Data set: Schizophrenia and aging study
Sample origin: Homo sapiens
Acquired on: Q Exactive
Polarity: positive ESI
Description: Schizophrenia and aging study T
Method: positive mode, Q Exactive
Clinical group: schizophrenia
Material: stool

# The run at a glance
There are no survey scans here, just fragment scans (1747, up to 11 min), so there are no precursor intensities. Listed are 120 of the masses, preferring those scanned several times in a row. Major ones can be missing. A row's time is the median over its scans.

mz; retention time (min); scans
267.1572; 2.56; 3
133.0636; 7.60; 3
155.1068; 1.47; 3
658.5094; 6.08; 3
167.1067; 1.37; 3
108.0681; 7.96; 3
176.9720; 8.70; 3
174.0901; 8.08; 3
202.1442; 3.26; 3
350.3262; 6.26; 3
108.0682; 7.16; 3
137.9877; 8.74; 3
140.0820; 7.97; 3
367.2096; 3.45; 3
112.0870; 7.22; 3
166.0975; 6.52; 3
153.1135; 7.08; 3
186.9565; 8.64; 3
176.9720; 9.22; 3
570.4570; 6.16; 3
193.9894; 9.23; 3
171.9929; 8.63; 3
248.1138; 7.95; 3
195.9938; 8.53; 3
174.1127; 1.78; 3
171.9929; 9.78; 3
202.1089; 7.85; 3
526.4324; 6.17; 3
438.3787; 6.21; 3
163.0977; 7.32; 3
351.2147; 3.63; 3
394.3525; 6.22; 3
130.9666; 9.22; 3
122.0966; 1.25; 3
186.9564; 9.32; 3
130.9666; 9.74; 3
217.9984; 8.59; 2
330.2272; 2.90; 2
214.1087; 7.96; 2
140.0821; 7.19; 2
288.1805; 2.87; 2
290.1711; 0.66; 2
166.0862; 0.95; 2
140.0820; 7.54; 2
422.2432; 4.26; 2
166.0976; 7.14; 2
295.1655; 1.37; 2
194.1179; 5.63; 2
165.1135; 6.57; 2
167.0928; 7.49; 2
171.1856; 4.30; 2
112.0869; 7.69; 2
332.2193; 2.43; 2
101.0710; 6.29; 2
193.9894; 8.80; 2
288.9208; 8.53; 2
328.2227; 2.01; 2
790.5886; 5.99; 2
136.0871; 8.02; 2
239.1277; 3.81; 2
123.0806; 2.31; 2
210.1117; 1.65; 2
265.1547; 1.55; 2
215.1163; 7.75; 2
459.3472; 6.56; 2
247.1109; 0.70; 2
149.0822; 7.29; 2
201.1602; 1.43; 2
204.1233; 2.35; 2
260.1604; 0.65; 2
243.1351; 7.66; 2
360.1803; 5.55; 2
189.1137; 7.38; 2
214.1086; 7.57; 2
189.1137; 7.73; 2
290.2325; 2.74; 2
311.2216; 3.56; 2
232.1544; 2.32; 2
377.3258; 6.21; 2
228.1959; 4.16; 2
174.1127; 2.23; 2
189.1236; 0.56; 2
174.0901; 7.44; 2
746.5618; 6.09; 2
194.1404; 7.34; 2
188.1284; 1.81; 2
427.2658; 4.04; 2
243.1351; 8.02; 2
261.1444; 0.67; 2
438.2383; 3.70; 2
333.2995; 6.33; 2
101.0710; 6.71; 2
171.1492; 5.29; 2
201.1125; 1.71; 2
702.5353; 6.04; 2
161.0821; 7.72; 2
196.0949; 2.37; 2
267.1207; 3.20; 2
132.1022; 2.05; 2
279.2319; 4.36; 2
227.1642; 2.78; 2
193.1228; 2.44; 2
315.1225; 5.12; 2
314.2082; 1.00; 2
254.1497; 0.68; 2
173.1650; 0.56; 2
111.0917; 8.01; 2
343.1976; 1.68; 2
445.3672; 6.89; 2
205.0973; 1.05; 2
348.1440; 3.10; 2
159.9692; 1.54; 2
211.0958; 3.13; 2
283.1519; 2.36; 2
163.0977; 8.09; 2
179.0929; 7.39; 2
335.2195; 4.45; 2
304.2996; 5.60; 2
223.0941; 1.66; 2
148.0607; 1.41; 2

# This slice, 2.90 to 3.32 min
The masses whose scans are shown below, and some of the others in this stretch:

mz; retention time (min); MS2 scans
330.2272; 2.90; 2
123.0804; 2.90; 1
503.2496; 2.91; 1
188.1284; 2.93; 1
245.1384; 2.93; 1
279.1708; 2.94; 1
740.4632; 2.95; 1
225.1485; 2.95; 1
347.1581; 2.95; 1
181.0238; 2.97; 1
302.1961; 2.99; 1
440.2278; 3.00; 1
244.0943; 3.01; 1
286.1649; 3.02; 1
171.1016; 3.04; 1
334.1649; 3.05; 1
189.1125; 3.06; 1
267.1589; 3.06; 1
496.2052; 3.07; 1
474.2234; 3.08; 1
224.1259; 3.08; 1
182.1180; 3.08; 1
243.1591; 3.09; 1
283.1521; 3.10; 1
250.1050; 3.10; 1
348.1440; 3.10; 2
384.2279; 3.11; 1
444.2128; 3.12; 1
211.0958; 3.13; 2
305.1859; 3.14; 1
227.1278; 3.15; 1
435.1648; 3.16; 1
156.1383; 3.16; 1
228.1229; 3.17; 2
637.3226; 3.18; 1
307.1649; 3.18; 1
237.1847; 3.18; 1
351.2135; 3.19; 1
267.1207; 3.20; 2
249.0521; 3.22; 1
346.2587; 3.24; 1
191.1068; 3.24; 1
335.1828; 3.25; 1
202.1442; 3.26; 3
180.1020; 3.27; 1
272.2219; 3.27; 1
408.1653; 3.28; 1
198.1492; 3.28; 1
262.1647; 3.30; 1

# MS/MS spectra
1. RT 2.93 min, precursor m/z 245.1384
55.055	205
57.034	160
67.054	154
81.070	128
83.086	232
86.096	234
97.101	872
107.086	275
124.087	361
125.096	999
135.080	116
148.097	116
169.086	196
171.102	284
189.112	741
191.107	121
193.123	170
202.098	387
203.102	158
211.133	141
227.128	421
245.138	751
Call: The ion is best explained as C12H21O5+.
Peak assignments: 55.055 C4H7+; 57.034 C3H5O+; 67.054 C5H7+; 81.070 C6H9+; 83.086 C6H11+; 97.101 C7H13+; 107.086 C8H11+; 125.096 C8H13O+; 135.080 C9H11O+; 169.086 C9H13O3+ (loss of C3H8O2); 171.102 C9H15O3+ (loss of C3H6O2); 189.112 C9H17O4+ (loss of C3H4O); 191.107 C12H15O2+ (loss of 3 H2O); 227.128 C12H19O4+ (loss of H2O); 245.138 precursor

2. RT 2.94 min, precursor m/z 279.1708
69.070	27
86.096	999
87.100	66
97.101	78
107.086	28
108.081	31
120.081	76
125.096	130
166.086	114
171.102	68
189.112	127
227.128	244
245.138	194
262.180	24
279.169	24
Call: C15H23N2O3+; most likely C15H22N2O3 as [M+H]+. No structure assigned. Estimated probability 0.98.
Ranked candidates for C15H22N2O3 [M+H]+: 0.06 H-Leu-Phe-OH, CC(C)CC(N)C(=O)NC(Cc1ccccc1)C(=O)O; 0.04 H-Ile-Phe, CCC(C)C(N)C(=O)NC(Cc1ccccc1)C(=O)O; 0.90 none of these
Peak assignments: 86.096 C5H12N+; 97.101 C7H13+; 120.081 C8H10N+; 125.096 C8H13O+; 166.086 C9H12NO2+; 171.102 C9H15O3+; 279.169 precursor

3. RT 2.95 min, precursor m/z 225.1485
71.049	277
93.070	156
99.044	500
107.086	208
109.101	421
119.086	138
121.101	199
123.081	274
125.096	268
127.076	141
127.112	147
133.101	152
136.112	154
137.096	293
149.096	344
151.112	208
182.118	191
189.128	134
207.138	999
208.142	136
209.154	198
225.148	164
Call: The ion is C13H21O3+. Estimated probability 1.00.
Peak assignments: 71.049 C4H7O+; 93.070 C7H9+; 99.044 C5H7O2+; 107.086 C8H11+; 109.101 C8H13+; 119.086 C9H11+; 121.101 C9H13+; 123.081 C8H11O+; 125.096 C8H13O+; 127.076 C7H11O2+ (loss of C6H10O); 127.112 C8H15O+ (loss of C5H6O2); 133.101 C10H13+ (loss of C3H8O3); 137.096 C9H13O+ (loss of C4H8O2); 149.096 C10H13O+ (loss of C3H8O2); 151.112 C10H15O+ (loss of C3H6O2); 189.128 C13H17O+ (loss of 2 H2O); 207.138 C13H19O2+ (loss of H2O); 225.148 precursor

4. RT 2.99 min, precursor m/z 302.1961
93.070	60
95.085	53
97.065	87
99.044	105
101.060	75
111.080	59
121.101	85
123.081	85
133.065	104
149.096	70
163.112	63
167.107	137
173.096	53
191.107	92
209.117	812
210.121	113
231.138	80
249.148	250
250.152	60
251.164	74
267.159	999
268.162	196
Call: C15H28NO5+; most likely C15H24O5 as [M+NH4]+. No structure assigned. Estimated probability 0.96.
Peak assignments: 93.070 C7H9+; 95.085 C7H11+; 97.065 C6H9O+; 99.044 C5H7O2+; 101.060 C5H9O2+; 111.080 C7H11O+; 121.101 C9H13+; 123.081 C8H11O+; 133.065 C9H9O+; 149.096 C10H13O+; 163.112 C11H15O+; 167.107 C10H15O2+; 173.096 C12H13O+; 191.107 C12H15O2+; 209.117 C12H17O3+; 231.138 C15H19O2+; 249.148 C15H21O3+ (loss of 2 H2O + NH3); 267.159 C15H23O4+ (loss of H2O + NH3)

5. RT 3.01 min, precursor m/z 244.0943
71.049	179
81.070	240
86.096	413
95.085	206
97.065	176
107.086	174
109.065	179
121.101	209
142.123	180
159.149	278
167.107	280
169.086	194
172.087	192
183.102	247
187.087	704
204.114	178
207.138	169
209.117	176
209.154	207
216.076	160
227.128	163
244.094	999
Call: Fragments with one fitting formula: 172.087 C10H10N3+, 121.101 C9H13+, 109.065 C7H9O+, 107.086 C8H11+, 97.065 C6H9O+, 95.085 C7H11+, 86.096 C5H12N+, 81.070 C6H9+, 71.049 C4H7O+. Commonly read as 86.096 (leucine or isoleucine immonium), though other structures fit.

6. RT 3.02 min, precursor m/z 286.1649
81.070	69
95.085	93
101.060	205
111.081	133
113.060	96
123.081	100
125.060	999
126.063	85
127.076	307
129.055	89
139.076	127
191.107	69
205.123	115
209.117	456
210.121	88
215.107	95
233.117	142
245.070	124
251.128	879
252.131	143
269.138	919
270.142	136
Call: C14H24NO5+; most likely C14H20O5 as [M+NH4]+. No structure assigned. Estimated probability 0.98.
Ranked candidates for C14H20O5 [M+NH4]+: 0.47 CC1(C2CCC(C3(C)CCC(=O)O3)O2)CCC(=O)O1; 0.53 none of these
Peak assignments: 81.070 C6H9+; 95.085 C7H11+; 101.060 C5H9O2+; 111.081 C7H11O+; 113.060 C6H9O2+; 123.081 C8H11O+; 125.060 C7H9O2+; 127.076 C7H11O2+; 129.055 C6H9O3+; 139.076 C8H11O2+; 191.107 C12H15O2+; 205.123 C13H17O2+; 209.117 C12H17O3+ (loss of C2H7NO2); 215.107 C14H15O2+; 233.117 C14H17O3+ (loss of 2 H2O + NH3); 251.128 C14H19O4+ (loss of H2O + NH3); 269.138 C14H21O5+ (loss of NH3)

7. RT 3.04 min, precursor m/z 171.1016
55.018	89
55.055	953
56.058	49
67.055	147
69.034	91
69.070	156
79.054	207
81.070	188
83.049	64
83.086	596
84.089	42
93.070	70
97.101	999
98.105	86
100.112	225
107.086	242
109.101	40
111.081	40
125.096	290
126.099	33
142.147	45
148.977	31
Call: The ion is C9H15O3+. Estimated probability 1.00. Class: Lactones.
Peak assignments: 55.018 C3H3O+; 55.055 C4H7+; 67.055 C5H7+; 69.034 C4H5O+; 69.070 C5H9+; 79.054 C6H7+ (loss of C3H8O3); 81.070 C6H9+ (loss of C3H6O3); 83.049 C5H7O+ (loss of C4H8O2); 83.086 C6H11+ (loss of C3H4O3); 93.070 C7H9+ (loss of C2H6O3); 97.101 C7H13+ (loss of C2H2O3); 107.086 C8H11+ (loss of CH2O2 + H2O); 109.101 C8H13+ (loss of CH2O3); 111.081 C7H11O+ (loss of C2H4O2); 125.096 C8H13O+ (loss of CH2O2)

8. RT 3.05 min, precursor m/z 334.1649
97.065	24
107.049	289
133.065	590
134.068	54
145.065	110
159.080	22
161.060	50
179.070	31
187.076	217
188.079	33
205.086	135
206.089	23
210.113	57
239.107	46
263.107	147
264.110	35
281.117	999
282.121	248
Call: C18H24NO5+; most likely C18H20O5 as [M+NH4]+. No structure assigned. Estimated probability 0.96.
Peak assignments: 107.049 C7H7O+; 133.065 C9H9O+; 145.065 C10H9O+; 161.060 C10H9O2+; 187.076 C12H11O2+; 205.086 C12H13O3+; 210.113 C11H16NO3+; 239.107 C16H15O2+; 263.107 C18H15O2+; 281.117 C18H17O3+ (loss of 2 H2O + NH3)

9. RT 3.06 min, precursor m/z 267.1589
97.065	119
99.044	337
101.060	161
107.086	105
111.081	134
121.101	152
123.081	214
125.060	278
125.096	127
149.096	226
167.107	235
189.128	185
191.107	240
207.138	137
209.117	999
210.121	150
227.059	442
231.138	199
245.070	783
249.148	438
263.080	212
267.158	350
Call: Appears at about the same time as scan 4, and the two masses fit one molecule, C15H24O5, as [M+NH4]+ there and [M+H-H2O]+ here. So this ion is probably C15H23O4+.
Peak assignments: 97.065 C6H9O+; 99.044 C5H7O2+; 101.060 C5H9O2+; 107.086 C8H11+; 111.081 C7H11O+; 121.101 C9H13+; 123.081 C8H11O+; 125.060 C7H9O2+; 125.096 C8H13O+; 149.096 C10H13O+; 167.107 C10H15O2+; 189.128 C13H17O+ (loss of C2H6O3); 191.107 C12H15O2+ (loss of C3H8O2); 207.138 C13H19O2+ (loss of C2H4O2); 209.117 C12H17O3+ (loss of C3H6O); 231.138 C15H19O2+ (loss of 2 H2O); 249.148 C15H21O3+ (loss of H2O); 267.158 precursor

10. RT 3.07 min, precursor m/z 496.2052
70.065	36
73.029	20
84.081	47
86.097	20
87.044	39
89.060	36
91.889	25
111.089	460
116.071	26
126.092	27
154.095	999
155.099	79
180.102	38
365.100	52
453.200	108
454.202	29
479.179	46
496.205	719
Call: C24H31N3NaO7+; most likely C24H31N3O7 as [M+Na]+. No structure assigned. Estimated probability 0.73.
Peak assignments: 84.081 C5H10N+; 111.089 C4H12N2Na+; 154.095 C5H13N3NaO+; 365.100 C19H18NaO6+; 453.200 C23H30N2NaO6+ (loss of HNCO); 479.179 C24H28N2NaO7+ (loss of NH3); 496.205 precursor

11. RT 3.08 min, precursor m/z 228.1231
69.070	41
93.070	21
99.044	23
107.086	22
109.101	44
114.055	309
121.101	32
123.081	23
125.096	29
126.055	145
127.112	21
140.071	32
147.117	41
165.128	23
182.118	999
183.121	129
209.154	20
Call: C11H18NO4+; most likely C11H17NO4 as [M+H]+. No structure assigned. Estimated probability 0.95.
Ranked candidates for C11H17NO4 [M+H]+: 0.20 CCC(C)C(C(=O)O)N1C(=O)CC(C)C1=O; 0.80 none of these
Peak assignments: 69.070 C5H9+; 109.101 C8H13+; 114.055 C5H8NO2+; 126.055 C6H8NO2+; 182.118 C10H16NO2+ (loss of CH2O2)

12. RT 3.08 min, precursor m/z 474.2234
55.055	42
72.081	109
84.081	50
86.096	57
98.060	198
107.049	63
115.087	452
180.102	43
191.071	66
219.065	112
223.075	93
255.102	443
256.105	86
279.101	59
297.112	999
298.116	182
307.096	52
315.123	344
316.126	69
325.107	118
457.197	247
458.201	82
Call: Comes out with scan 10, and the two masses fit one molecule, C24H31N3O7, as [M+Na]+ there and [M+H]+ here. So this ion is probably C24H32N3O7+.
Peak assignments: 55.055 C4H7+; 72.081 C4H10N+; 84.081 C5H10N+; 86.096 C5H12N+; 98.060 C5H8NO+; 107.049 C7H7O+; 115.087 C5H11N2O+; 180.102 C10H14NO2+; 191.071 C11H11O3+; 219.065 C12H11O4+; 223.075 C15H11O2+; 255.102 C16H15O3+; 279.101 C18H15O3+; 297.112 C18H17O4+; 315.123 C18H19O5+; 325.107 C19H17O5+; 457.197 C24H29N2O7+ (loss of NH3)

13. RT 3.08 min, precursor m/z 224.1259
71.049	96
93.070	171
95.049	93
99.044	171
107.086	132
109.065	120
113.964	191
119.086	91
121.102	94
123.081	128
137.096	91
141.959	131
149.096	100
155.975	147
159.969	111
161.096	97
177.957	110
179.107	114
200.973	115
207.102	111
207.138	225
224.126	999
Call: C10H19NNaO3+; most likely C10H19NO3 as [M+Na]+. No structure assigned. This ion alone may not settle the call. Estimated probability 0.75.
Peak assignments: 71.049 C4H7O+; 93.070 C7H9+; 95.049 C6H7O+; 99.044 C5H7O2+; 107.086 C8H11+; 109.065 C7H9O+; 119.086 C9H11+; 121.102 C9H13+; 123.081 C8H11O+; 137.096 C9H13O+; 149.096 C10H13O+; 224.126 precursor

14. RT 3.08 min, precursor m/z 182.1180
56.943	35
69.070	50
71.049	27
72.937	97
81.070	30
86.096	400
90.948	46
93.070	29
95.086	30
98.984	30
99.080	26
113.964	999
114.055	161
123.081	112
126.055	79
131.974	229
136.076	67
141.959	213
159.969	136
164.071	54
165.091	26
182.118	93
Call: The ion is C10H16NO2+. May be an in-source fragment. Much of the strong signal is not assigned to this ion.

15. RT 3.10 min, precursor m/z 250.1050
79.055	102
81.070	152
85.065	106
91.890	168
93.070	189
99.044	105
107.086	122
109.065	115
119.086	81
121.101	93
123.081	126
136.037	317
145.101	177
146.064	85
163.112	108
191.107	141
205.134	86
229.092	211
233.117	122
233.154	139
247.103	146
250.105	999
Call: Comes out with scan 11, and together they fit one molecule, C11H17NO4, as [M+H]+ there and [M+Na]+ here. So this ion is probably C11H17NNaO4+.
Peak assignments: 79.055 C6H7+; 81.070 C6H9+; 85.065 C5H9O+; 93.070 C7H9+; 99.044 C5H7O2+; 107.086 C8H11+; 109.065 C7H9O+; 119.086 C9H11+; 121.101 C9H13+; 123.081 C8H11O+; 136.037 C5H7NNaO2+; 163.112 C11H15O+ (loss of H2NNaO3); 250.105 precursor

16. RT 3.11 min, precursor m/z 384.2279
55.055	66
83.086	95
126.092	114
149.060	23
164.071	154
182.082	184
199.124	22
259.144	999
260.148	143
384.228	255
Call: Best ion formula, uncertain: C22H30N3O3+. Estimated probability 0.51.
Peak assignments: 55.055 C4H7+; 83.086 C6H11+; 126.092 C7H12NO+; 164.071 C9H10NO2+; 182.082 C9H12NO3+; 259.144 C15H19N2O2+; 384.228 precursor

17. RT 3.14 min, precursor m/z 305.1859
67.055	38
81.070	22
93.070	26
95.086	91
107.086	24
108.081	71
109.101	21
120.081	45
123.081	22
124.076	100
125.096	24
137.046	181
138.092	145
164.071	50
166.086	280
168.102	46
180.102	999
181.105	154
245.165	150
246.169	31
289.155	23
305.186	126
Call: The ion is C17H25N2O3+. Estimated probability 0.98.
Peak assignments: 95.086 C7H11+; 108.081 C7H10N+; 120.081 C8H10N+; 124.076 C7H10NO+; 138.092 C8H12NO+; 164.071 C9H10NO2+; 166.086 C9H12NO2+; 168.102 C9H14NO2+; 180.102 C10H14NO2+; 245.165 C15H21N2O+ (loss of C2H4O2); 305.186 precursor

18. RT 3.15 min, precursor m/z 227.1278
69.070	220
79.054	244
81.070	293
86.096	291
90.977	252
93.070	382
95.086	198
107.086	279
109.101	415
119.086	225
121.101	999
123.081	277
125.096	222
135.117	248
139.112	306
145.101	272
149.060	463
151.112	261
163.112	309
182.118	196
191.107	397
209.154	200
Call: Formula only (level 4): ion C12H19O4+; adduct uncertain.
Peak assignments: 69.070 C5H9+; 79.054 C6H7+; 81.070 C6H9+; 93.070 C7H9+; 95.086 C7H11+; 107.086 C8H11+; 109.101 C8H13+; 119.086 C9H11+; 121.101 C9H13+; 123.081 C8H11O+; 125.096 C8H13O+; 135.117 C10H15+ (loss of C2H4O4); 139.112 C9H15O+ (loss of C3H4O3); 145.101 C11H13+; 149.060 C9H9O2+; 151.112 C10H15O+ (loss of C2H4O3); 163.112 C11H15O+ (loss of CH2O2 + H2O); 191.107 C12H15O2+ (loss of 2 H2O)

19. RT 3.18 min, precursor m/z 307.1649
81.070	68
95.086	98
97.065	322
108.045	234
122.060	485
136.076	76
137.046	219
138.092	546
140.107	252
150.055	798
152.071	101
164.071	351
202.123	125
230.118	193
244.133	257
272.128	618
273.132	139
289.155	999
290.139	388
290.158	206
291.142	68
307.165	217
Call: The ion is C16H23N2O4+. Estimated probability 0.98.
Peak assignments: 81.070 C6H9+; 95.086 C7H11+; 97.065 C6H9O+; 108.045 C6H6NO+; 122.060 C7H8NO+; 136.076 C8H10NO+; 138.092 C8H12NO+; 140.107 C8H14NO+; 150.055 C8H8NO2+; 152.071 C8H10NO2+; 164.071 C9H10NO2+; 202.123 C13H16NO+; 230.118 C14H16NO2+ (loss of C2H7NO2); 244.133 C15H18NO2+ (loss of CH5NO2); 272.128 C16H18NO3+ (loss of H2O + NH3); 289.155 C16H21N2O3+ (loss of H2O); 290.139 C16H20NO4+ (loss of NH3); 307.165 precursor

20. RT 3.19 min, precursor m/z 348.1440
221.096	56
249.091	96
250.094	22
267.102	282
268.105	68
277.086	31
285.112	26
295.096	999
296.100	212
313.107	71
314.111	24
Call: C18H22NO6+; most likely C18H18O6 as [M+NH4]+. No structure assigned. Estimated probability 0.99.
Ranked candidates for C18H18O6 [M+NH4]+: 0.21 O=C(O)CCc1ccc(O)c(-c2cc(CCC(=O)O)ccc2O)c1; 0.05 2,2-bis(3-hydroxyphenyl)hexanedioic acid, O=C(O)CCCC(C(=O)O)(c1cccc(O)c1)c1cccc(O)c1; 0.74 none of these
Peak assignments: 221.096 C16H13O+; 249.091 C17H13O2+; 267.102 C17H15O3+; 295.096 C18H15O4+ (loss of 2 H2O + NH3); 313.107 C18H17O5+ (loss of H2O + NH3)

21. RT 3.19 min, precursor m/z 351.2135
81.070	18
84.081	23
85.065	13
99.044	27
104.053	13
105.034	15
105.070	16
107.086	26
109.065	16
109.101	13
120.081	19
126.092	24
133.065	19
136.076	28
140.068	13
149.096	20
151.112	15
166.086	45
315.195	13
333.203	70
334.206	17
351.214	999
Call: Precursor loses H2O to 333.203. Fragments with one fitting formula: 151.112 C10H15O+, 149.096 C10H13O+, 136.076 C8H10NO+, 126.092 C7H12NO+, 120.081 C8H10N+, 109.101 C8H13+, 109.065 C7H9O+, 107.086 C8H11+, 105.070 C8H9+, 99.044 C5H7O2+, 85.065 C5H9O+, 84.081 C5H10N+, 81.070 C6H9+. Commonly read as 136.076 (tyrosine immonium), 120.081 (phenylalanine immonium), 84.081 (lysine or pipecolate immonium), though other structures fit.

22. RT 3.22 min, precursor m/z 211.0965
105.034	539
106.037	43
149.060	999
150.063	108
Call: [M+H]+ of C11H14O4, probably 2-(2-Hydroxyethoxy)ethyl benzoate, O=C(OCCOCCO)c1ccccc1. Estimated probability 0.76.
Ranked candidates for C11H14O4 [M+H]+: 0.76 2-(2-Hydroxyethoxy)ethyl benzoate, O=C(OCCOCCO)c1ccccc1; 0.24 none of these
Peak assignments: 105.034 C7H5O+ benzoyl; 149.060 C9H9O2+ (loss of C2H6O2)

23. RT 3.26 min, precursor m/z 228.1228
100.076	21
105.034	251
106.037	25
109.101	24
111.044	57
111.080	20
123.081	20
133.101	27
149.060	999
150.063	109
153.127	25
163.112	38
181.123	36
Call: [M+NH4]+ of C11H14O4, probably 2-(2-Hydroxyethoxy)ethyl benzoate, O=C(OCCOCCO)c1ccccc1. Estimated probability 0.80. Class: Benzene and substituted derivatives.
Ranked candidates for C11H14O4 [M+NH4]+: 0.80 2-(2-Hydroxyethoxy)ethyl benzoate, O=C(OCCOCCO)c1ccccc1; 0.20 none of these
Peak assignments: 105.034 C7H5O+ benzoyl; 111.044 C6H7O2+; 149.060 C9H9O2+

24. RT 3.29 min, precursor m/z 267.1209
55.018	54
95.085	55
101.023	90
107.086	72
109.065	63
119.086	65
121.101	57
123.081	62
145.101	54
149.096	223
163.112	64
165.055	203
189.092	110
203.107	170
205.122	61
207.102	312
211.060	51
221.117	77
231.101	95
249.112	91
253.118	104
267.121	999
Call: C12H20NaO5+; most likely C12H20O5 as [M+Na]+. No structure assigned. This ion alone may not settle the call. Estimated probability 0.80.
Peak assignments: 55.018 C3H3O+; 95.085 C7H11+; 101.023 C4H5O3+; 107.086 C8H11+; 109.065 C7H9O+; 119.086 C9H11+; 121.101 C9H13+; 123.081 C8H11O+; 145.101 C11H13+; 149.096 C10H13O+; 163.112 C11H15O+; 165.055 C9H9O3+; 189.092 C12H13O2+; 207.102 C12H15O3+; 267.121 precursor

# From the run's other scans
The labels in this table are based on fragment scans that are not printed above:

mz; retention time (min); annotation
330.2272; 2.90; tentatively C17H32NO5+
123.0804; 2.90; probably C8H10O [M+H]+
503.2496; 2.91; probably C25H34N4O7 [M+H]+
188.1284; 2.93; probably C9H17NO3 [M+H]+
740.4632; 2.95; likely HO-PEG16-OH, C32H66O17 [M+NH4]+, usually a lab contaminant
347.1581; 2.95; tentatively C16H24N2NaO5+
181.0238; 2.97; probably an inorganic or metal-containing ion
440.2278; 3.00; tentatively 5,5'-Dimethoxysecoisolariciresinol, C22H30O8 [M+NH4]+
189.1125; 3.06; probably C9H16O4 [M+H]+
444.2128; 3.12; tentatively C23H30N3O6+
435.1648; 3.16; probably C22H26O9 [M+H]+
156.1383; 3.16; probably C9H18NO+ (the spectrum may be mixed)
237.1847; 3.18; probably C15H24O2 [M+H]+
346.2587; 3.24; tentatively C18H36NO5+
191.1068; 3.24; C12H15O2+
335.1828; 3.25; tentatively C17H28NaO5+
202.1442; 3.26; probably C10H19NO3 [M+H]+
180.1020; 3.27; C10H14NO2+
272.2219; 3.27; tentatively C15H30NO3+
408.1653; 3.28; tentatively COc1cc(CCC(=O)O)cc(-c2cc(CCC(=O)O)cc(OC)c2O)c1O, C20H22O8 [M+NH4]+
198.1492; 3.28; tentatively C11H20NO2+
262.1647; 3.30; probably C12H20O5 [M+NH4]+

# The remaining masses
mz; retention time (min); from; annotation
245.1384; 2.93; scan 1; C12H21O5+
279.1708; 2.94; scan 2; probably C15H22N2O3 [M+H]+
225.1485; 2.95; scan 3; C13H21O3+
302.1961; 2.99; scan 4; probably C15H24O5 [M+NH4]+
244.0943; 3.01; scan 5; unknown
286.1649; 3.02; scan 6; probably C14H20O5 [M+NH4]+
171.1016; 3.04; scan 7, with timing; probably [M+H-H2O]+ of the molecule that gives 189.1125 (C9H16O4)
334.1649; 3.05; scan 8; probably C18H20O5 [M+NH4]+
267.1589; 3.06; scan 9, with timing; probably [M+H-H2O]+ of the molecule that gives 302.1961 (C15H24O5)
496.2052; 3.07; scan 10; probably C24H31N3O7 [M+Na]+
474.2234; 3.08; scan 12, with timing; probably [M+H]+ of the molecule that gives 496.2052 (C24H31N3O7)
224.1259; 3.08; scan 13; probably C10H19NO3 [M+Na]+
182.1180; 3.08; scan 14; probably C10H16NO2+ (the spectrum may be mixed)
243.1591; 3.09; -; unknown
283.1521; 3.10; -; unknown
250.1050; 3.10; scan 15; probably C11H17NO4 [M+Na]+
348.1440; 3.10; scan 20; probably C18H18O6 [M+NH4]+
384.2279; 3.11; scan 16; tentatively C22H30N3O3+
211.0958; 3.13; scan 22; likely 2-(2-Hydroxyethoxy)ethyl benzoate, C11H14O4 [M+H]+, usually a lab contaminant
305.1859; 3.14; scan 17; C17H25N2O3+
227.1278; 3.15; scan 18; C12H19O4+
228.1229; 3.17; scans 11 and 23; likely 2-(2-Hydroxyethoxy)ethyl benzoate, C11H14O4 [M+NH4]+, usually a lab contaminant
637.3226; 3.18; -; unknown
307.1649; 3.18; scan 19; C16H23N2O4+
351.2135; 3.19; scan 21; unknown
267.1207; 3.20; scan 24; probably C12H20O5 [M+Na]+
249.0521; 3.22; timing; probably [M+K]+ of the molecule that gives 228.1229 (likely 2-(2-Hydroxyethoxy)ethyl benzoate), usually a lab contaminant

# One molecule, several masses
- At 2.99 min, 2 masses probably come from one molecule, C15H24O5: 302.1961 [M+NH4]+ and 267.1589 [M+H-H2O]+.
- At 3.06 min, 2 masses probably come from one molecule, C9H16O4: 189.1125 [M+H]+ and 171.1016 [M+H-H2O]+.
- At 3.07 min, 2 masses probably come from one molecule, C24H31N3O7: 496.2052 [M+Na]+ and 474.2234 [M+H]+.
- At 3.17 min, 2 masses probably come from one molecule, likely 2-(2-Hydroxyethoxy)ethyl benzoate (C11H14O4), usually a lab contaminant: 228.1229 [M+NH4]+ and 249.0521 [M+K]+.